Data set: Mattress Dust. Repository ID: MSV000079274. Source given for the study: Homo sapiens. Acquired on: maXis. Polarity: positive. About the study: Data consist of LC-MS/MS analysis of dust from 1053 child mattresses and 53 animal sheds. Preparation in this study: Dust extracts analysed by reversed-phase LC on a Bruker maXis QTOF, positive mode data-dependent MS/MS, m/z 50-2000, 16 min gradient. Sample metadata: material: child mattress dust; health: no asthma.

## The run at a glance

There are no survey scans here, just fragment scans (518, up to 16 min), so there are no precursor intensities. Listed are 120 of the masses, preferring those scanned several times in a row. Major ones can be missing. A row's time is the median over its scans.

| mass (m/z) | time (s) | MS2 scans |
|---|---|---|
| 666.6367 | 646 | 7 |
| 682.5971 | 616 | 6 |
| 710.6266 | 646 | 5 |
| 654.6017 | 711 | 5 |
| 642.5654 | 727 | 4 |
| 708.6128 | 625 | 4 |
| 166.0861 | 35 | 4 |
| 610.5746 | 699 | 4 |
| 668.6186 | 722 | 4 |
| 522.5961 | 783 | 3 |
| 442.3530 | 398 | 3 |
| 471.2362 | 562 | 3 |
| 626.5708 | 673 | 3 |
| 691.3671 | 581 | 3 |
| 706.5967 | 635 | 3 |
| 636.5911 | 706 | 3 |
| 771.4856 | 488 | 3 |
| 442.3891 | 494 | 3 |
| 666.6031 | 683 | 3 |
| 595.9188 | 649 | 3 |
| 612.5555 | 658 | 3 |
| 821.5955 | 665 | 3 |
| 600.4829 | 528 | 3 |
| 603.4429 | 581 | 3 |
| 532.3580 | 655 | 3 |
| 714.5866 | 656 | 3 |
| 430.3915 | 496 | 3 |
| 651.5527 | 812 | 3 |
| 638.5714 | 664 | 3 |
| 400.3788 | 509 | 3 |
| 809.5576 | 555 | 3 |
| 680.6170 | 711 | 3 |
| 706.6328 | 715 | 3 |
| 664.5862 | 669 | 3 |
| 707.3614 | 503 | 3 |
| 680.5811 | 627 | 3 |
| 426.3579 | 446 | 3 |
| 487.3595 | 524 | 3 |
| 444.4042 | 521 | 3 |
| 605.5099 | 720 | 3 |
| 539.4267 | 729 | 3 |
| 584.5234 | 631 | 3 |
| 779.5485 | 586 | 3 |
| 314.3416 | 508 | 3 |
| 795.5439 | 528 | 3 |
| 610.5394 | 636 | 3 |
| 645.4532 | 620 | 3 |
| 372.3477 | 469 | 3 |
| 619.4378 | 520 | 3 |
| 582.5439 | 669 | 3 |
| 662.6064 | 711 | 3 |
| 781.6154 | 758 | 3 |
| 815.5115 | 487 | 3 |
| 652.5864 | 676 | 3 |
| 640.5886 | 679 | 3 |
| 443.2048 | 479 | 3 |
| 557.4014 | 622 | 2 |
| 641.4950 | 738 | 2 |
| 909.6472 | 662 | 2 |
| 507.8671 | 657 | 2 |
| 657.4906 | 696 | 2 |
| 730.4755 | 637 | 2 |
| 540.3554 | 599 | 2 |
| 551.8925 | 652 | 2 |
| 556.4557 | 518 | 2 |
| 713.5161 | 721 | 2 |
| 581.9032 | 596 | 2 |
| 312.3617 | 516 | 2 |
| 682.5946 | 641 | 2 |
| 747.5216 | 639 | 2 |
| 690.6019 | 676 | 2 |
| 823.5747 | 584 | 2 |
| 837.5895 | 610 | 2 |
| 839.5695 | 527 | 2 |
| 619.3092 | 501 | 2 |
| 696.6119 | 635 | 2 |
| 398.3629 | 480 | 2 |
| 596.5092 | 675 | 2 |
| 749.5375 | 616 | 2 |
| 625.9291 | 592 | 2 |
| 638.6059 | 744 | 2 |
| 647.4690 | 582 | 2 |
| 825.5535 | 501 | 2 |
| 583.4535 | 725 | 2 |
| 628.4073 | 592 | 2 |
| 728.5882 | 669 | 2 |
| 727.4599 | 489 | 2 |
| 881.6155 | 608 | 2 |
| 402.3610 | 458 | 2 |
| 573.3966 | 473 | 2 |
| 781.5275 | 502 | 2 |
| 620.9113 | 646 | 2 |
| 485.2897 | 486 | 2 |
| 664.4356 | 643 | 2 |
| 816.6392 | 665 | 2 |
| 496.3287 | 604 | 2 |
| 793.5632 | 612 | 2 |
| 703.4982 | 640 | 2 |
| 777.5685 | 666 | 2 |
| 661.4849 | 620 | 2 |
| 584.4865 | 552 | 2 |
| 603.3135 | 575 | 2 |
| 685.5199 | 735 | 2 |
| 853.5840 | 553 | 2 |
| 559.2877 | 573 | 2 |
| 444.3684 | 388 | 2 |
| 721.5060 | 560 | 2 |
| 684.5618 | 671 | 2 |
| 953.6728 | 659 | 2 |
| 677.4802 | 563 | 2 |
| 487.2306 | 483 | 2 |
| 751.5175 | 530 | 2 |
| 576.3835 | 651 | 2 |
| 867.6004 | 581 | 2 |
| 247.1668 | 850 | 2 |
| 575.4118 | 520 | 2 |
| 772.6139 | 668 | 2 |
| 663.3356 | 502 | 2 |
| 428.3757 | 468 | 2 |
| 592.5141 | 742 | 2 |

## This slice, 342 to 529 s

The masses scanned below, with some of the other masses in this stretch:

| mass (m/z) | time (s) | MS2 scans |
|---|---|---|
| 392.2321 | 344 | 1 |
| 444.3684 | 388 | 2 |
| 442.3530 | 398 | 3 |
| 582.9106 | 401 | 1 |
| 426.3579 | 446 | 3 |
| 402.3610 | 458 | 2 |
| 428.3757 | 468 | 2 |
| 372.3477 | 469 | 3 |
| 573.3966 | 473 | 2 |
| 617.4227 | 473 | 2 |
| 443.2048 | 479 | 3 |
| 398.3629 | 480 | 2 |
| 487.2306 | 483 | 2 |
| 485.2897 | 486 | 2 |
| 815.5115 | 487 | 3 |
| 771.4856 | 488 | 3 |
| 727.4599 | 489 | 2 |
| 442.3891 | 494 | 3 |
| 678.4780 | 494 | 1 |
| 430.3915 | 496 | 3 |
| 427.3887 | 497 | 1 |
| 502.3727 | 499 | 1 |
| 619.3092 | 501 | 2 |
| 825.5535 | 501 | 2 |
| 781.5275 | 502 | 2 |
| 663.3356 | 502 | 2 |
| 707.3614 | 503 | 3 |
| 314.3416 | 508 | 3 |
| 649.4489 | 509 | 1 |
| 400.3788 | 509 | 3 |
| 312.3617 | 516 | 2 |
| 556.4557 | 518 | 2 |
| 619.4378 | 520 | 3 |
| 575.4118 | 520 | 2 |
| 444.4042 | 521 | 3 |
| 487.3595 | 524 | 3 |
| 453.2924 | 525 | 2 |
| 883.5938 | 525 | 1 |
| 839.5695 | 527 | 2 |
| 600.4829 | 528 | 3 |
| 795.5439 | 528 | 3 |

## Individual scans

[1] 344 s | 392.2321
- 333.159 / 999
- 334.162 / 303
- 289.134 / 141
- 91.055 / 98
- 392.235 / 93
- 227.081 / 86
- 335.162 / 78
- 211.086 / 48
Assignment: Ion formula C24H30N3O2+; adduct and structure open.
Annotated peaks:
  392.235 C24H30N3O2+ (precursor)
  333.159 C21H21N2O2+ (loss of C3H9N)
  289.134 C19H17N2O+
  227.081 C13H11N2O2+
  211.086 C13H11N2O+
  91.055 C7H7+

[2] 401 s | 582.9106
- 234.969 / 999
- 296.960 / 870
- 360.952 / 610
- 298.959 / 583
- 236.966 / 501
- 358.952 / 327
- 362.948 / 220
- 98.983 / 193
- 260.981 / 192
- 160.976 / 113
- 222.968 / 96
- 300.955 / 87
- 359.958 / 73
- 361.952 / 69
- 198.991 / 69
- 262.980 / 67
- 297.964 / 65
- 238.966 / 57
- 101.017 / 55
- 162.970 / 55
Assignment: Likely inorganic or metal-containing ion.

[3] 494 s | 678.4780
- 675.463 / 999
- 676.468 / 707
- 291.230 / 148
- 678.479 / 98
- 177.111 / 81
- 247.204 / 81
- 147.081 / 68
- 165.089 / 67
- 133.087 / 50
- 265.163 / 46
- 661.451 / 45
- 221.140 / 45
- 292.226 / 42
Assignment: Ion formula probably C35H68NO11+.

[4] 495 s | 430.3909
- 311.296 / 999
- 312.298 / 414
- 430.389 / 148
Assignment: Tentatively bis(2-hydroxyethyl)-methyl-(2-octadecanoyloxyethyl)azanium, CCCCCCCCCCCCCCCCCC(=O)OCC[N+](C)(CCO)CCO or a related isomer (C25H52NO4, [M]+).
Annotated peaks:
  430.389 C25H52NO4+ (precursor)
  311.296 C20H39O2+

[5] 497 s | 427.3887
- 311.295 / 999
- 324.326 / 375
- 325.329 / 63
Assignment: Tentatively carboxymethyl-dimethyl-[3-(octadecanoylamino)propyl]azanium, CCCCCCCCCCCCCCCCCC(=O)NCCC[N+](C)(C)CC(=O)[O-] or a related isomer (C25H50N2O3, [M+H]+).
Annotated peaks:
  324.326 C21H42NO+
  311.295 C20H39O2+

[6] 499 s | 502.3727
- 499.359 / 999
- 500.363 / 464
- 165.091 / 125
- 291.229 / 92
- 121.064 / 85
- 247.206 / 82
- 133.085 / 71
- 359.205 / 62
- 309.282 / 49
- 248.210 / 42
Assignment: Ion formula C27H52NO7+; adduct and structure open. A better scan would help confirm this. Some main peaks are unassigned, so the spectrum may be mixed.

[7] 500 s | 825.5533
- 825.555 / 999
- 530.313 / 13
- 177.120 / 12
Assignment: Ion formula probably C40H82NaO15+. This ion alone may not settle the call.

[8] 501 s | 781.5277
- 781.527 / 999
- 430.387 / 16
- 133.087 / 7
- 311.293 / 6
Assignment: Ion formula probably C38H78NaO14+. This ion alone may not settle the call.

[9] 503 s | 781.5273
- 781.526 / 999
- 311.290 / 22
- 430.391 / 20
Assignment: Ion formula probably C38H78NaO14+. This ion alone may not settle the call.

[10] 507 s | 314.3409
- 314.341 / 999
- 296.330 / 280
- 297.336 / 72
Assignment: Likely formula C20H43NO ([M+H]+, ion C20H44NO+).
Annotated peaks:
  314.341 C20H44NO+ (precursor)
  296.330 C20H42N+ (loss of H2O)

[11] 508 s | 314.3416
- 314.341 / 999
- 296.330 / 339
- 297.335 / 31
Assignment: Likely formula C20H43NO ([M+H]+, ion C20H44NO+).
Annotated peaks:
  314.341 C20H44NO+ (precursor)
  296.330 C20H42N+ (loss of H2O)

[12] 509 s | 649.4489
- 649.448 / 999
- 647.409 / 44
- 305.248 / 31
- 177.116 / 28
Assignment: Ion formula C32H66NaO11+; adduct and structure open. This ion alone may not settle the call.

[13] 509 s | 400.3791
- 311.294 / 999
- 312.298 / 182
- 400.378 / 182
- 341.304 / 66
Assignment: Tentatively 2-hydroxyethyl-dimethyl-(2-octadecanoyloxyethyl)azanium, CCCCCCCCCCCCCCCCCC(=O)OCC[N+](C)(C)CCO or a related isomer (C24H50NO3, [M]+).
Annotated peaks:
  400.378 C24H50NO3+ (precursor)
  341.304 C21H41O3+ (loss of C3H9N)
  311.294 C20H39O2+ (loss of C4H11NO)

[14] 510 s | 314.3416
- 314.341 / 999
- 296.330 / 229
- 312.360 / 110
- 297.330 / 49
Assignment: Ion formula C20H44NO+; adduct and structure open.
Annotated peaks:
  314.341 C20H44NO+ (precursor)
  296.330 C20H42N+ (loss of H2O)
Candidates for C20H43NO [M+H]+, with the chance of each:
  Paecilaminol, CCC(C)CC(C)CCCCCCCCCCC(O)C(C)N: 15%
  something else: 85%

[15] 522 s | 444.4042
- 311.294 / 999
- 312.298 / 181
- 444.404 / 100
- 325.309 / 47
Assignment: Ion formula probably C26H54NO4+.
Annotated peaks:
  444.404 C26H54NO4+ (precursor)
  325.309 C21H41O2+
  311.294 C20H39O2+
Candidates for C26H54NO4 [M]+, with the chance of each:
  CCCCCCCCCCCCCCCCCC(=O)OCC[N+](C)(C)CCOCCO (in silico): 11%
  something else: 89%

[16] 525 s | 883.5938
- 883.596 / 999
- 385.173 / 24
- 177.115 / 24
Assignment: Ion formula probably C43H88NaO16+. This ion alone may not settle the call.

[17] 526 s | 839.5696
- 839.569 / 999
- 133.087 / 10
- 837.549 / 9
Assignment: Ion formula probably C41H84NaO15+. A better scan would help confirm this.
Annotated peaks:
  839.569 C41H84NaO15+ (precursor)
  133.087 C6H13O3+
Candidates for C41H84O15 [M+Na]+, with the chance of each:
  CCCCCCCCCCCCCOCCOCCOCCOCCOCCOCCOCCOCCOCCOCCOCCOCCOCCOCCO: 29%
  CC(C)CCCCCCCCCCOCCOCCOCCOCCOCCOCCOCCOCCOCCOCCOCCOCCOCCOCCO: 3%
  something else: 68%

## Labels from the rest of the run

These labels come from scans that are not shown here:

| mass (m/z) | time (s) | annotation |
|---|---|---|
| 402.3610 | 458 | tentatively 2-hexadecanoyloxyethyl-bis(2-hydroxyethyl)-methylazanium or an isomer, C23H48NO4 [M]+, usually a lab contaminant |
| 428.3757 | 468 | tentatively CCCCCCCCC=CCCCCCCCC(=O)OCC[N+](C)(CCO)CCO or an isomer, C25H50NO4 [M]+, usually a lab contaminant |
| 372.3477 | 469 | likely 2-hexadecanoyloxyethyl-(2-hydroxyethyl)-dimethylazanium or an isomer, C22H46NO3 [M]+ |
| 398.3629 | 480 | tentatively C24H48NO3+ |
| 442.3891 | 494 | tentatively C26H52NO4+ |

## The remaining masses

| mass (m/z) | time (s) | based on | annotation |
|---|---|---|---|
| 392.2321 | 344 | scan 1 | C24H30N3O2+ |
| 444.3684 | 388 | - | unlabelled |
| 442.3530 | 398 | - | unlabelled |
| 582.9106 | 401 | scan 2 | probably an inorganic or metal-containing ion |
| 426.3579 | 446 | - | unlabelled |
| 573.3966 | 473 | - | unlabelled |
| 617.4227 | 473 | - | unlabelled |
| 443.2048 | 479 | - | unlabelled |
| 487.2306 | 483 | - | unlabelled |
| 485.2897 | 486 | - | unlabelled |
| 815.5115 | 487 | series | likely a PEG-type polymer or detergent, one of a series 44.026 Da apart in neutral mass |
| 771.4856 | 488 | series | likely a PEG-type polymer or detergent, one of a series 44.026 Da apart in neutral mass |
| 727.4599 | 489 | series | likely a PEG-type polymer or detergent, one of a series 44.026 Da apart in neutral mass |
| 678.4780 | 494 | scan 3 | tentatively C35H68NO11+ |
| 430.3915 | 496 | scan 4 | tentatively bis(2-hydroxyethyl)-methyl-(2-octadecanoyloxyethyl)azanium or an isomer, C25H52NO4 [M]+, usually a lab contaminant |
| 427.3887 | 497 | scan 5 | tentatively carboxymethyl-dimethyl-[3-(octadecanoylamino)propyl]azanium or an isomer, C25H50N2O3 [M+H]+, usually a lab contaminant |
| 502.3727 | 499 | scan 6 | probably C27H52NO7+ (the spectrum may be mixed) |
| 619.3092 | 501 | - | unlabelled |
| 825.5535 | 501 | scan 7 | tentatively C40H82NaO15+ |
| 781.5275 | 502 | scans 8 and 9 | tentatively C38H78NaO14+ |
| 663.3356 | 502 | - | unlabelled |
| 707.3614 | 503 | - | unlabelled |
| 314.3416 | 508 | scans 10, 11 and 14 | probably C20H43NO [M+H]+ |
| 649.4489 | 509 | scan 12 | probably C32H66NaO11+ |
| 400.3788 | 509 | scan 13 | tentatively 2-hydroxyethyl-dimethyl-(2-octadecanoyloxyethyl)azanium or an isomer, C24H50NO3 [M]+, usually a lab contaminant |
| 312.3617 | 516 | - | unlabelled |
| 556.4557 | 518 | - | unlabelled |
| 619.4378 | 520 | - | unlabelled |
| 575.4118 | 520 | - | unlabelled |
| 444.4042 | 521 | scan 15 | tentatively C26H54NO4+ |
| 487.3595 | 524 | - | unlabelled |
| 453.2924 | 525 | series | likely a PEG-type polymer or detergent, one of a series 44.026 Da apart in neutral mass |
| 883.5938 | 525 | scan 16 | tentatively C43H88NaO16+ |
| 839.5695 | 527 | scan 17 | tentatively C41H84NaO15+ |
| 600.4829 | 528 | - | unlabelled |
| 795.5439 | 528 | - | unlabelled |